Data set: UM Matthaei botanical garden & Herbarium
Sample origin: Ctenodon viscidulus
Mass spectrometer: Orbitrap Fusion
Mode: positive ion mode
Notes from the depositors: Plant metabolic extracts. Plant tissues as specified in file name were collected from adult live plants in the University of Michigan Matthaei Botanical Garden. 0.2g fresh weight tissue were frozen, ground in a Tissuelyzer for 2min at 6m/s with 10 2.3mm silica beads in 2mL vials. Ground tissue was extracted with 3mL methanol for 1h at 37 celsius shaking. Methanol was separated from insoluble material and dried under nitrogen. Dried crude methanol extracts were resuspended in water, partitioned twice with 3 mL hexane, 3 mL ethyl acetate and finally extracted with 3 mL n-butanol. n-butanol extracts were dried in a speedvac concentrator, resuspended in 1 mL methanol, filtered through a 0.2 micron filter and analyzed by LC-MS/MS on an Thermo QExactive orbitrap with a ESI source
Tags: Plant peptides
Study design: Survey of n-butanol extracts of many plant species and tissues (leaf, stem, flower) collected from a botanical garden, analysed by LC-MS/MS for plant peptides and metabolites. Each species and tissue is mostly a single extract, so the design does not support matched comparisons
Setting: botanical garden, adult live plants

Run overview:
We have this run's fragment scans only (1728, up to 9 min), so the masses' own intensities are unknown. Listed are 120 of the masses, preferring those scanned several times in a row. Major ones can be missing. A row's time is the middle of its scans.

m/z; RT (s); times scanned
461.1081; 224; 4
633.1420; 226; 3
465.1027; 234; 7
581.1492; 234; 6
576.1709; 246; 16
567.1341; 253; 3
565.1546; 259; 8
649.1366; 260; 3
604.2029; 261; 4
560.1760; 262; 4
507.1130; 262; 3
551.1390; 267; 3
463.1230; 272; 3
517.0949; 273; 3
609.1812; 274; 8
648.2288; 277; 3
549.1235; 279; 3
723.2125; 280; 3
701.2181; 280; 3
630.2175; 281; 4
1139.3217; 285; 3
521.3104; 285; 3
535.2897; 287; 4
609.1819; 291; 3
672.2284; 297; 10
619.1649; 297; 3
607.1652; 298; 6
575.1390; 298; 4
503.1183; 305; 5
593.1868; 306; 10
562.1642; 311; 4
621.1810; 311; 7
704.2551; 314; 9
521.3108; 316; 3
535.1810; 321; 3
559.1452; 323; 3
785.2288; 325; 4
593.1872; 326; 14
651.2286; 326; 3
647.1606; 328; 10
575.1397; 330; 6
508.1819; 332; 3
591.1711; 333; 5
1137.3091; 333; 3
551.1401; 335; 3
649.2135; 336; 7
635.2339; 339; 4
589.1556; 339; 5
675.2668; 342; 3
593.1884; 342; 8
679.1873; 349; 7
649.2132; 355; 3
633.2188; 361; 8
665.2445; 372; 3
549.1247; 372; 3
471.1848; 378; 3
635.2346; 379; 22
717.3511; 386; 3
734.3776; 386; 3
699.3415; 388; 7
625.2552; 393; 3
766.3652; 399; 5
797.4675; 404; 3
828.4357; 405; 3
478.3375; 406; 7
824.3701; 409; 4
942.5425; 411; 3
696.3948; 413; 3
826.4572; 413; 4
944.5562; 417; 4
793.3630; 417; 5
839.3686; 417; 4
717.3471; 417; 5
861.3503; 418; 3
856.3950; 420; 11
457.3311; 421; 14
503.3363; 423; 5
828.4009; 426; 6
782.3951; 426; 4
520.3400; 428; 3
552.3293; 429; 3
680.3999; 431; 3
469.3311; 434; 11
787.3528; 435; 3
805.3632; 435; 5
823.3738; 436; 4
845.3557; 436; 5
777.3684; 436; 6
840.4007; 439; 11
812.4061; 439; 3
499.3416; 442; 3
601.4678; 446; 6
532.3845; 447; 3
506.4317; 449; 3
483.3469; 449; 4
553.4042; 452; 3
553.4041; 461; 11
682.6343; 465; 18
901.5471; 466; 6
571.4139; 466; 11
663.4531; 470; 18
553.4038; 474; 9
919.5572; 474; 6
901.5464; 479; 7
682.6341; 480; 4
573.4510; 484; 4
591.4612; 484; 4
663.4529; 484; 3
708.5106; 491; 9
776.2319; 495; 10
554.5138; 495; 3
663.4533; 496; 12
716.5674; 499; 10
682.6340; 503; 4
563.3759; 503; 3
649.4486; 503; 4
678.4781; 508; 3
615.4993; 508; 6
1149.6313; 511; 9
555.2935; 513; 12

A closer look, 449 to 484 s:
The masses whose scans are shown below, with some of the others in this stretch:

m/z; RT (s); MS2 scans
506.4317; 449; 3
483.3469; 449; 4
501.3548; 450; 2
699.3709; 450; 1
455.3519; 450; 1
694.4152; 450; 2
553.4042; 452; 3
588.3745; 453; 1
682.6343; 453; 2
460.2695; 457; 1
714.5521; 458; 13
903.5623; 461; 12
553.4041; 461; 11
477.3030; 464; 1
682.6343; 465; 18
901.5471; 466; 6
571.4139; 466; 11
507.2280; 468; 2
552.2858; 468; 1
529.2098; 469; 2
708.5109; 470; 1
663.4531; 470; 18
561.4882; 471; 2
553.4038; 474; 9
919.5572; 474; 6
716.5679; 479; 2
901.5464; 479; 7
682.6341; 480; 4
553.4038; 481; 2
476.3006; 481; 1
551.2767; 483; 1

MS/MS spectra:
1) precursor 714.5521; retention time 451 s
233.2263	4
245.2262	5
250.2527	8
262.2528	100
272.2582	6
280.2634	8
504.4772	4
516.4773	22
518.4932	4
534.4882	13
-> Tentatively the lipid HexCer 34:2;O3 (C40H75NO9, [M+H]+).
Peak assignments:
- 233.2263: C17H29+
- 245.2262: C18H29+
- 250.2527: C17H32N+
- 262.2528: C18H32N+
- 272.2582: C16H34NO2+
- 280.2634: C18H34NO+
- 504.4772: C33H62NO2+
- 516.4773: C34H62NO2+
- 518.4932: C34H64NO2+
- 534.4882: C34H64NO3+

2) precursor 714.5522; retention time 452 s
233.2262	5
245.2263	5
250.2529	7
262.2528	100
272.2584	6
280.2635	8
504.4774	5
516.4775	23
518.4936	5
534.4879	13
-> Tentatively the lipid HexCer 34:2;O3 (C40H75NO9, [M+H]+).
Peak assignments:
- 233.2262: C17H29+
- 245.2263: C18H29+
- 250.2529: C17H32N+
- 262.2528: C18H32N+
- 272.2584: C16H34NO2+
- 280.2635: C18H34NO+
- 504.4774: C33H62NO2+
- 516.4775: C34H62NO2+
- 518.4936: C34H64NO2+
- 534.4879: C34H64NO3+

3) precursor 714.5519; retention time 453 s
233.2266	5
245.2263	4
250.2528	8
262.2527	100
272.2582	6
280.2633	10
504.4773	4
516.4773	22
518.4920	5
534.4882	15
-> Tentatively the lipid HexCer 34:2;O3 (C40H75NO9, [M+H]+).
Peak assignments:
- 233.2266: C17H29+
- 245.2263: C18H29+
- 250.2528: C17H32N+
- 262.2527: C18H32N+
- 272.2582: C16H34NO2+
- 280.2633: C18H34NO+
- 504.4773: C33H62NO2+
- 516.4773: C34H62NO2+
- 518.4920: C34H64NO2+
- 534.4882: C34H64NO3+

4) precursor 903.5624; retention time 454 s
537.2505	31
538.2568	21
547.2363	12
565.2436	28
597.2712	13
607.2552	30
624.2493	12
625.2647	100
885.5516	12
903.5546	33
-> Tentatively C=Cc1c(C)c2cc3nc(c4c5nc(cc6[nH]c(cc1[nH]2)c(C)c6CC)C(C)=C5C(=O)OC4(O)C(=O)OC)C(CCC(=O)OCC=C(C)CCCC(C)CCCC(C)CCCC(C)C)C3C or a related isomer (C55H74N4O7, [M+H]+). Likely class: Tetrapyrroles and derivatives.
Peak assignments:
- 537.2505: C32H33N4O4+
- 547.2363: C33H31N4O4+
- 565.2436: C33H33N4O5+
- 597.2712: C34H37N4O6+
- 607.2552: C35H35N4O6+
- 625.2647: C35H37N4O7+
- 885.5516: C55H73N4O6+ loss of H2O
- 903.5546: C55H75N4O7+ precursor

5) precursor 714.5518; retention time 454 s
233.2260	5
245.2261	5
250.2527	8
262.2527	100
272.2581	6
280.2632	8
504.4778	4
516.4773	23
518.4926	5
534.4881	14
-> Tentatively the lipid HexCer 34:2;O3 (C40H75NO9, [M+H]+).
Peak assignments:
- 233.2260: C17H29+
- 245.2261: C18H29+
- 250.2527: C17H32N+
- 262.2527: C18H32N+
- 272.2581: C16H34NO2+
- 280.2632: C18H34NO+
- 504.4778: C33H62NO2+
- 516.4773: C34H62NO2+
- 518.4926: C34H64NO2+
- 534.4881: C34H64NO3+

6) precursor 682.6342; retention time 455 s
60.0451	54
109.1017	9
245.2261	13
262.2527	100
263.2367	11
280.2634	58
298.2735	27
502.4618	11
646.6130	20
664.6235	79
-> Ion C42H84NO5+, likely [M+H]+ of C42H83NO5; structure open.
Peak assignments:
- 60.0451: C2H6NO+
- 109.1017: C8H13+
- 245.2261: C18H29+
- 262.2527: C18H32N+
- 263.2367: C18H31O+
- 280.2634: C18H34NO+
- 298.2735: C18H36NO2+
- 646.6130: C42H80NO3+ loss of 2 H2O
- 664.6235: C42H82NO4+ loss of H2O

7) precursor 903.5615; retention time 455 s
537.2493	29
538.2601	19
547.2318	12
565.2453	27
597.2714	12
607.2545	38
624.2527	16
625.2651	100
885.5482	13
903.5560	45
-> Tentatively C=Cc1c(C)c2cc3nc(c4c5nc(cc6[nH]c(cc1[nH]2)c(C)c6CC)C(C)=C5C(=O)OC4(O)C(=O)OC)C(CCC(=O)OCC=C(C)CCCC(C)CCCC(C)CCCC(C)C)C3C or a related isomer (C55H74N4O7, [M+H]+). Likely class: Tetrapyrroles and derivatives.
Peak assignments:
- 537.2493: C32H33N4O4+
- 538.2601: C34H36NO5+
- 565.2453: C33H33N4O5+
- 597.2714: C34H37N4O6+
- 607.2545: C35H35N4O6+
- 625.2651: C35H37N4O7+
- 903.5560: C55H75N4O7+ precursor

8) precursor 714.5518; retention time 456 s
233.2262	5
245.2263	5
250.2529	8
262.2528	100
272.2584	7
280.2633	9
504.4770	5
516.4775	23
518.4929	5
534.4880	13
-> Tentatively the lipid HexCer 34:2;O3 (C40H75NO9, [M+H]+).
Peak assignments:
- 233.2262: C17H29+
- 245.2263: C18H29+
- 250.2529: C17H32N+
- 262.2528: C18H32N+
- 272.2584: C16H34NO2+
- 280.2633: C18H34NO+
- 504.4770: C33H62NO2+
- 516.4775: C34H62NO2+
- 518.4929: C34H64NO2+
- 534.4880: C34H64NO3+

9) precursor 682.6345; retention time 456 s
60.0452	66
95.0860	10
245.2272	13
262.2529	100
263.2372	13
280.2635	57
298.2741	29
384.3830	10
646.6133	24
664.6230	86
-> Ion C42H84NO5+, likely [M+H]+ of C42H83NO5; structure open.
Peak assignments:
- 60.0452: C2H6NO+
- 95.0860: C7H11+
- 245.2272: C18H29+
- 262.2529: C18H32N+
- 263.2372: C18H31O+
- 280.2635: C18H34NO+
- 298.2741: C18H36NO2+
- 384.3830: C24H50NO2+
- 646.6133: C42H80NO3+ loss of 2 H2O
- 664.6230: C42H82NO4+ loss of H2O

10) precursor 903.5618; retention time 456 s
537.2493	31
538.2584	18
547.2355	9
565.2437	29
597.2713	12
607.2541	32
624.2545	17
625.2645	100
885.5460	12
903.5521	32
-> Tentatively C=Cc1c(C)c2cc3nc(c4c5nc(cc6[nH]c(cc1[nH]2)c(C)c6CC)C(C)=C5C(=O)OC4(O)C(=O)OC)C(CCC(=O)OCC=C(C)CCCC(C)CCCC(C)CCCC(C)C)C3C or a related isomer (C55H74N4O7, [M+H]+). Likely class: Tetrapyrroles and derivatives.
Peak assignments:
- 537.2493: C32H33N4O4+
- 538.2584: C34H36NO5+
- 547.2355: C33H31N4O4+
- 565.2437: C33H33N4O5+
- 597.2713: C34H37N4O6+
- 607.2541: C35H35N4O6+
- 625.2645: C35H37N4O7+

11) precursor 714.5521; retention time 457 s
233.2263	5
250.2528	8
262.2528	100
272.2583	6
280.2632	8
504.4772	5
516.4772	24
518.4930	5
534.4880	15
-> Tentatively the lipid HexCer 34:2;O3 (C40H75NO9, [M+H]+).
Peak assignments:
- 233.2263: C17H29+
- 250.2528: C17H32N+
- 262.2528: C18H32N+
- 272.2583: C16H34NO2+
- 280.2632: C18H34NO+
- 504.4772: C33H62NO2+
- 516.4772: C34H62NO2+
- 518.4930: C34H64NO2+
- 534.4880: C34H64NO3+

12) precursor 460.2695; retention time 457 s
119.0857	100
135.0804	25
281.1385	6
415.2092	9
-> The ion is C26H38NO6+. This scan alone may not settle the call.
Peak assignments:
- 119.0857: C9H11+
- 135.0804: C9H11O+
- 281.1385: C15H21O5+

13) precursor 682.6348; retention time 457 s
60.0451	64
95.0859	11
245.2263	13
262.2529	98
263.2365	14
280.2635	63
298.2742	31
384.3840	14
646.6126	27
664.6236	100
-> Ion C42H84NO5+, likely [M+H]+ of C42H83NO5; structure open.
Peak assignments:
- 60.0451: C2H6NO+
- 95.0859: C7H11+
- 245.2263: C18H29+
- 262.2529: C18H32N+
- 263.2365: C18H31O+
- 280.2635: C18H34NO+
- 298.2742: C18H36NO2+
- 384.3840: C24H50NO2+
- 646.6126: C42H80NO3+ loss of 2 H2O
- 664.6236: C42H82NO4+ loss of H2O

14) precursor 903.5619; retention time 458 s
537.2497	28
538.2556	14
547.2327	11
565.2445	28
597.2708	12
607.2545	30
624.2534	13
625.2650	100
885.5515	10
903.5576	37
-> Tentatively C=Cc1c(C)c2cc3nc(c4c5nc(cc6[nH]c(cc1[nH]2)c(C)c6CC)C(C)=C5C(=O)OC4(O)C(=O)OC)C(CCC(=O)OCC=C(C)CCCC(C)CCCC(C)CCCC(C)C)C3C or a related isomer (C55H74N4O7, [M+H]+). Likely class: Tetrapyrroles and derivatives.
Peak assignments:
- 537.2497: C32H33N4O4+
- 538.2556: C29H36N3O7+
- 547.2327: C33H31N4O4+
- 565.2445: C33H33N4O5+
- 597.2708: C34H37N4O6+
- 607.2545: C35H35N4O6+
- 625.2650: C35H37N4O7+
- 885.5515: C55H73N4O6+ loss of H2O
- 903.5576: C55H75N4O7+ precursor

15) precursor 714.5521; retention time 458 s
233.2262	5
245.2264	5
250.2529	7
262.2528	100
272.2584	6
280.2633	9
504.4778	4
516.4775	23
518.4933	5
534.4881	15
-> Tentatively the lipid HexCer 34:2;O3 (C40H75NO9, [M+H]+).
Peak assignments:
- 233.2262: C17H29+
- 245.2264: C18H29+
- 250.2529: C17H32N+
- 262.2528: C18H32N+
- 272.2584: C16H34NO2+
- 280.2633: C18H34NO+
- 504.4778: C33H62NO2+
- 516.4775: C34H62NO2+
- 518.4933: C34H64NO2+
- 534.4881: C34H64NO3+

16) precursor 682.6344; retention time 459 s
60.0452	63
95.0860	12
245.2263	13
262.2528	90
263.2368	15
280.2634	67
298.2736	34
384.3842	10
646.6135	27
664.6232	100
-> Ion C42H84NO5+, likely [M+H]+ of C42H83NO5; structure open.
Peak assignments:
- 60.0452: C2H6NO+
- 95.0860: C7H11+
- 245.2263: C18H29+
- 262.2528: C18H32N+
- 263.2368: C18H31O+
- 280.2634: C18H34NO+
- 298.2736: C18H36NO2+
- 384.3842: C24H50NO2+
- 646.6135: C42H80NO3+ loss of 2 H2O
- 664.6232: C42H82NO4+ loss of H2O

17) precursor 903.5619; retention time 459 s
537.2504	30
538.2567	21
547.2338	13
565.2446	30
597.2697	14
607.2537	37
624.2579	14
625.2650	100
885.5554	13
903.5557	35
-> Tentatively C=Cc1c(C)c2cc3nc(c4c5nc(cc6[nH]c(cc1[nH]2)c(C)c6CC)C(C)=C5C(=O)OC4(O)C(=O)OC)C(CCC(=O)OCC=C(C)CCCC(C)CCCC(C)CCCC(C)C)C3C or a related isomer (C55H74N4O7, [M+H]+). Likely class: Tetrapyrroles and derivatives.
Peak assignments:
- 537.2504: C32H33N4O4+
- 547.2338: C33H31N4O4+
- 565.2446: C33H33N4O5+
- 597.2697: C34H37N4O6+
- 607.2537: C35H35N4O6+
- 624.2579: C35H36N4O7+•
- 625.2650: C35H37N4O7+
- 885.5554: C55H73N4O6+ loss of H2O
- 903.5557: C55H75N4O7+ precursor

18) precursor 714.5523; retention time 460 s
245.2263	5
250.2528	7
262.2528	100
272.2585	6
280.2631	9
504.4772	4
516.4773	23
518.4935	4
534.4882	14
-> Tentatively the lipid HexCer 34:2;O3 (C40H75NO9, [M+H]+).
Peak assignments:
- 245.2263: C18H29+
- 250.2528: C17H32N+
- 262.2528: C18H32N+
- 272.2585: C16H34NO2+
- 280.2631: C18H34NO+
- 504.4772: C33H62NO2+
- 516.4773: C34H62NO2+
- 518.4935: C34H64NO2+
- 534.4882: C34H64NO3+

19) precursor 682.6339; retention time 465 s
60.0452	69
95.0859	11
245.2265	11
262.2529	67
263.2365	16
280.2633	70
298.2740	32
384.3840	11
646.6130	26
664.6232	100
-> Ion C42H84NO5+, likely [M+H]+ of C42H83NO5; structure open.
Peak assignments:
- 60.0452: C2H6NO+
- 95.0859: C7H11+
- 245.2265: C18H29+
- 262.2529: C18H32N+
- 263.2365: C18H31O+
- 280.2633: C18H34NO+
- 298.2740: C18H36NO2+
- 384.3840: C24H50NO2+
- 646.6130: C42H80NO3+ loss of 2 H2O
- 664.6232: C42H82NO4+ loss of H2O

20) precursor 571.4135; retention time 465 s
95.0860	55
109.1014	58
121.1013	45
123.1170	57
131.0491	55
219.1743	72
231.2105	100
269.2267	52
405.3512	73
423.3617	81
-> Ion C39H55O3+, likely [M+H]+ of C39H54O3; structure open.
Peak assignments:
- 95.0860: C7H11+
- 109.1014: C8H13+
- 121.1013: C9H13+
- 123.1170: C9H15+
- 131.0491: C9H7O+
- 219.1743: C15H23O+
- 231.2105: C17H27+
- 269.2267: C20H29+
- 405.3512: C30H45+
- 423.3617: C30H47O+

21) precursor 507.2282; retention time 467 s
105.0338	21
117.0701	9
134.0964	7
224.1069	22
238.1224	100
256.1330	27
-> [M+H]+, C32H30N2O4, O=C(NC(COC(=O)C(Cc1ccccc1)NC(=O)c1ccccc1)Cc1ccccc1)c1ccccc1, Asperphenamate [level 2]. Class: Organic acids and derivatives / Carboxylic acids and derivatives.
Peak assignments:
- 105.0338: C7H5O+ benzoyl
- 117.0701: C9H9+
- 134.0964: C9H12N+
- 224.1069: C15H14NO+ (*C(Cc1ccccc1)NC(=O)c1ccccc1)
- 238.1224: C16H16NO+ (*CC(Cc1ccccc1)NC(=O)c1ccccc1)
- 256.1330: C16H18NO2+

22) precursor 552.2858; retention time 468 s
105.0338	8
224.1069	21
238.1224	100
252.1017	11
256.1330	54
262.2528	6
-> Ion C34H38N3O4+, likely [M+NH4]+ of C34H34N2O4; structure open.
Peak assignments:
- 105.0338: C7H5O+
- 224.1069: C15H14NO+
- 238.1224: C16H16NO+
- 252.1017: C16H14NO2+
- 256.1330: C16H18NO2+
Chance of each structure for C34H34N2O4 [M+NH4]+:
- O=C(NC(COC(=O)C(CCCc1ccccc1)NC(=O)c1ccccc1)Cc1ccccc1)c1ccccc1 (in silico), p=0.14
- something else, p=0.86

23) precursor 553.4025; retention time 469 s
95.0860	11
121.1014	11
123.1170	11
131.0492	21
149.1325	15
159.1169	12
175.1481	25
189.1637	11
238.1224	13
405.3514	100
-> The ion is C39H53O2+.
Peak assignments:
- 95.0860: C7H11+
- 121.1014: C9H13+
- 123.1170: C9H15+
- 131.0492: C9H7O+
- 149.1325: C11H17+
- 159.1169: C12H15+
- 175.1481: C13H19+
- 189.1637: C14H21+
- 405.3514: C30H45+

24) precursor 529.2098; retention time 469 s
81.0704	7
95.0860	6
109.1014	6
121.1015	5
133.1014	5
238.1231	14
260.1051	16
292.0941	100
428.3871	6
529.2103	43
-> Appears at about the same time as scan 21, and together they fit one molecule, C32H30N2O4, as [M+H]+ there and [M+Na]+ here. [M+Na]+ of C32H30N2O4; best candidate, uncertain: Asperphenamate, O=C(NC(COC(=O)C(Cc1ccccc1)NC(=O)c1ccccc1)Cc1ccccc1)c1ccccc1. Likely class: Carboxylic acids and derivatives.
Peak assignments:
- 81.0704: C6H9+
- 95.0860: C7H11+
- 109.1014: C8H13+
- 121.1015: C9H13+
- 133.1014: C10H13+
- 238.1231: C16H16NO+
- 260.1051: C16H15NNaO+
- 292.0941: C16H15NNaO3+
- 529.2103: C32H30N2NaO4+ precursor
Chance of each structure for C32H30N2O4 [M+Na]+:
- Asperphenamate, O=C(NC(COC(=O)C(Cc1ccccc1)NC(=O)c1ccccc1)Cc1ccccc1)c1ccccc1, p=0.62
- Aurantiamide benzoate, O=C(NC(Cc1ccccc1)C(=O)NC(COC(=O)c1ccccc1)Cc1ccccc1)c1ccccc1, p=0.04
- something else, p=0.34

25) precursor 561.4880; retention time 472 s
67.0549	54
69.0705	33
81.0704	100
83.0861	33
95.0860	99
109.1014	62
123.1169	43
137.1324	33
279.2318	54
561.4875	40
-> The ion is C36H65O4+.
Peak assignments:
- 67.0549: C5H7+
- 69.0705: C5H9+
- 81.0704: C6H9+
- 83.0861: C6H11+
- 95.0860: C7H11+
- 109.1014: C8H13+
- 123.1169: C9H15+
- 137.1324: C10H17+
- 279.2318: C18H31O2+
- 561.4875: C36H65O4+ precursor

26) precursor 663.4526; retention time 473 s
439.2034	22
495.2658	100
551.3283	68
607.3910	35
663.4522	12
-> C42H63O4P, seen as [M+H]+. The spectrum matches Tris(2,4-di-tert-butylphenyl)phosphate, CC(C)(C)c1ccc(OP(=O)(Oc2ccc(C(C)(C)C)cc2C(C)(C)C)Oc2ccc(C(C)(C)C)cc2C(C)(C)C)c(C(C)(C)C)c1 (MSI level 2). Belongs to Organic acids and derivatives > Organic phosphoric acids and derivatives.
Peak assignments:
- 439.2034: C26H32O4P+
- 495.2658: C30H40O4P+
- 551.3283: C34H48O4P+
- 607.3910: C38H56O4P+ loss of C4H8
- 663.4522: C42H64O4P+ precursor

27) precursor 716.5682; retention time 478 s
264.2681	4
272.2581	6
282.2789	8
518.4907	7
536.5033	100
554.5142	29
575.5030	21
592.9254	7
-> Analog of HexCer 34:0;O4; mass difference -18.0106, -H2O. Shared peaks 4, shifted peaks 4. Ion formula C40H78NO9+. The formula is firmer than the structure.
Peak assignments:
- 264.2681: C18H34N+
- 272.2581: C16H34NO2+
- 282.2789: C18H36NO+
- 536.5033: C34H66NO3+
- 554.5142: C34H68NO4+

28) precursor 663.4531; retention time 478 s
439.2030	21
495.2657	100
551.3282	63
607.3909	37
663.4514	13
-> Neutral formula C42H63O4P ([M+H]+); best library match Tris(2,4-di-tert-butylphenyl)phosphate, SMILES CC(C)(C)c1ccc(OP(=O)(Oc2ccc(C(C)(C)C)cc2C(C)(C)C)Oc2ccc(C(C)(C)C)cc2C(C)(C)C)c(C(C)(C)C)c1. Class: Organic phosphoric acids and derivatives.
Peak assignments:
- 439.2030: C26H32O4P+
- 495.2657: C30H40O4P+
- 551.3282: C34H48O4P+
- 607.3909: C38H56O4P+ loss of C4H8
- 663.4514: C42H64O4P+ precursor

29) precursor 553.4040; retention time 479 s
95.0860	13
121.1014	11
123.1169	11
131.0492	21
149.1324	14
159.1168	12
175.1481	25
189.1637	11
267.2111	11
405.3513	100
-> The ion is C39H53O2+.
Peak assignments:
- 95.0860: C7H11+
- 121.1014: C9H13+
- 123.1169: C9H15+
- 131.0492: C9H7O+
- 149.1324: C11H17+
- 159.1168: C12H15+
- 175.1481: C13H19+
- 189.1637: C14H21+
- 267.2111: C20H27+
- 405.3513: C30H45+

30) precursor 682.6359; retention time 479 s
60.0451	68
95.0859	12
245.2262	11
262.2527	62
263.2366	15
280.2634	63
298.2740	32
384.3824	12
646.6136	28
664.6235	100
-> Ion C42H84NO5+, likely [M+H]+ of C42H83NO5; structure open.
Peak assignments:
- 60.0451: C2H6NO+
- 95.0859: C7H11+
- 245.2262: C18H29+
- 262.2527: C18H32N+
- 263.2366: C18H31O+
- 280.2634: C18H34NO+
- 298.2740: C18H36NO2+
- 384.3824: C24H50NO2+
- 646.6136: C42H80NO3+ loss of 2 H2O
- 664.6235: C42H82NO4+ loss of H2O

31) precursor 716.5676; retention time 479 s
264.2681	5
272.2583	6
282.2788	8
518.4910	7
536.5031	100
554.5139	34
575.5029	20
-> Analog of HexCer 34:0;O4; mass difference -18.0106, -H2O. 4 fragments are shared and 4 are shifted. That gives C40H78NO9+. Treat the relationship as a lead only.
Peak assignments:
- 264.2681: C18H34N+
- 272.2583: C16H34NO2+
- 282.2788: C18H36NO+
- 518.4910: C34H64NO2+
- 536.5031: C34H66NO3+
- 554.5139: C34H68NO4+

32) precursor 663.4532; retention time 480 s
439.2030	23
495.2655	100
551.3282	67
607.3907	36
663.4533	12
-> C42H63O4P, seen as [M+H]+. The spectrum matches Tris(2,4-di-tert-butylphenyl)phosphate, CC(C)(C)c1ccc(OP(=O)(Oc2ccc(C(C)(C)C)cc2C(C)(C)C)Oc2ccc(C(C)(C)C)cc2C(C)(C)C)c(C(C)(C)C)c1 (MSI level 2). (Organic phosphoric acids and derivatives).
Peak assignments:
- 439.2030: C26H32O4P+
- 495.2655: C30H40O4P+
- 551.3282: C34H48O4P+
- 607.3907: C38H56O4P+ loss of C4H8
- 663.4533: C42H64O4P+ precursor

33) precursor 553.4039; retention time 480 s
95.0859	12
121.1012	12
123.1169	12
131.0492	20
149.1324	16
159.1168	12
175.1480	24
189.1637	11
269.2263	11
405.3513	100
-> The ion is C39H53O2+.
Peak assignments:
- 95.0859: C7H11+
- 121.1012: C9H13+
- 123.1169: C9H15+
- 131.0492: C9H7O+
- 149.1324: C11H17+
- 159.1168: C12H15+
- 175.1480: C13H19+
- 189.1637: C14H21+
- 269.2263: C20H29+
- 405.3513: C30H45+

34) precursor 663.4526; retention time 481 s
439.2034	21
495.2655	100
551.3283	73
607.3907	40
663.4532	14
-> Putatively Tris(2,4-di-tert-butylphenyl)phosphate (C42H63O4P, [M+H]+): CC(C)(C)c1ccc(OP(=O)(Oc2ccc(C(C)(C)C)cc2C(C)(C)C)Oc2ccc(C(C)(C)C)cc2C(C)(C)C)c(C(C)(C)C)c1. (Organic acids and derivatives > Organic phosphoric acids and derivatives).
Peak assignments:
- 439.2034: C26H32O4P+
- 495.2655: C30H40O4P+
- 551.3283: C34H48O4P+
- 607.3907: C38H56O4P+ loss of C4H8
- 663.4532: C42H64O4P+ precursor

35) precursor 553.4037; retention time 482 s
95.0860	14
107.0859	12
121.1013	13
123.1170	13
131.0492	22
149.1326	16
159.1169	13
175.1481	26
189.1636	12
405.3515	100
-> The ion is C39H53O2+.
Peak assignments:
- 95.0860: C7H11+
- 107.0859: C8H11+
- 121.1013: C9H13+
- 123.1170: C9H15+
- 131.0492: C9H7O+
- 149.1326: C11H17+
- 159.1169: C12H15+
- 175.1481: C13H19+
- 189.1636: C14H21+
- 405.3515: C30H45+

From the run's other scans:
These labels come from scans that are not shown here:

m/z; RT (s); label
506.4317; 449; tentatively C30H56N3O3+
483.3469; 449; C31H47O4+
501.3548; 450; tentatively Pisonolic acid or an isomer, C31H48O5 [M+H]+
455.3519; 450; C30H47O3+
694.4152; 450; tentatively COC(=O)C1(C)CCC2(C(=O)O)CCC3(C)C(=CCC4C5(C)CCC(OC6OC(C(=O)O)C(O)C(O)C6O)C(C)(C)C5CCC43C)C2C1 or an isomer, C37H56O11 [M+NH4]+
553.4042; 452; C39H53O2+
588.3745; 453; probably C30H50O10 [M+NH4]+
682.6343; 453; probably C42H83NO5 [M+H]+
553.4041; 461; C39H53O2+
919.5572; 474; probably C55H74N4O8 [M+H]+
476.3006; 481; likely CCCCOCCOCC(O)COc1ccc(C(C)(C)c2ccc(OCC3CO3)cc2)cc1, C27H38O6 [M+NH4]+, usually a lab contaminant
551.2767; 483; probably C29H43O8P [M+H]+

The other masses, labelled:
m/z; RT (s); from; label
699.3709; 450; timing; probably [M+Na]+ of the molecule that gives 694.4152 (C37H56O11)
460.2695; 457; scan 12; probably C26H38NO6+
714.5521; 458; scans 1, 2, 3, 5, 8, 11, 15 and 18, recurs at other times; tentatively HexCer 34:2;O3, C40H75NO9 [M+H]+ (perhaps background, or a peak's tail)
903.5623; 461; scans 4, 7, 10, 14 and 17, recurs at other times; tentatively C=Cc1c(C)c2cc3nc(c4c5nc(cc6[nH]c(cc1[nH]2)c(C)c6CC)C(C)=C5C(=O)OC4(O)C(=O)OC)C(CCC(=O)OCC=C(C)CCCC(C)CCCC(C)CCCC(C)C)C3C or an isomer, C55H74N4O7 [M+H]+ (perhaps background, or a peak's tail)
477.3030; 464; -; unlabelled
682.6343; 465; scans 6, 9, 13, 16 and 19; probably C42H83NO5 [M+H]+
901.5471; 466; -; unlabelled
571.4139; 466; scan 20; probably C39H54O3 [M+H]+
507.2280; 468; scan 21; putatively Asperphenamate, C32H30N2O4 [M+H]+
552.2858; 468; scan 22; probably C34H34N2O4 [M+NH4]+
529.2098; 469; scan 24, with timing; probably [M+Na]+ of the molecule that gives 507.2280 (putatively Asperphenamate)
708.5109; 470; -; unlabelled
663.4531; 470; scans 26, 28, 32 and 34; putatively Tris(2,4-di-tert-butylphenyl)phosphate, C42H63O4P [M+H]+, usually a lab contaminant
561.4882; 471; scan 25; C36H65O4+
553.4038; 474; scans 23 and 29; C39H53O2+
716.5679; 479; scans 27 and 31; C40H78NO9+
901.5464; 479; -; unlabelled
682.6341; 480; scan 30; probably C42H83NO5 [M+H]+
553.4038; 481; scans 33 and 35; C39H53O2+

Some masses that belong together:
- At 450 s, 2 masses probably come from one molecule, tentatively COC(=O)C1(C)CCC2(C(=O)O)CCC3(C)C(=CCC4C5(C)CCC(OC6OC(C(=O)O)C(O)C(O)C6O)C(C)(C)C5CCC43C)C2C1 or an isomer (C37H56O11): 694.4152 [M+NH4]+ and 699.3709 [M+Na]+.
- At 468 s, 2 masses probably come from one molecule, putatively Asperphenamate (C32H30N2O4): 507.2280 [M+H]+ and 529.2098 [M+Na]+.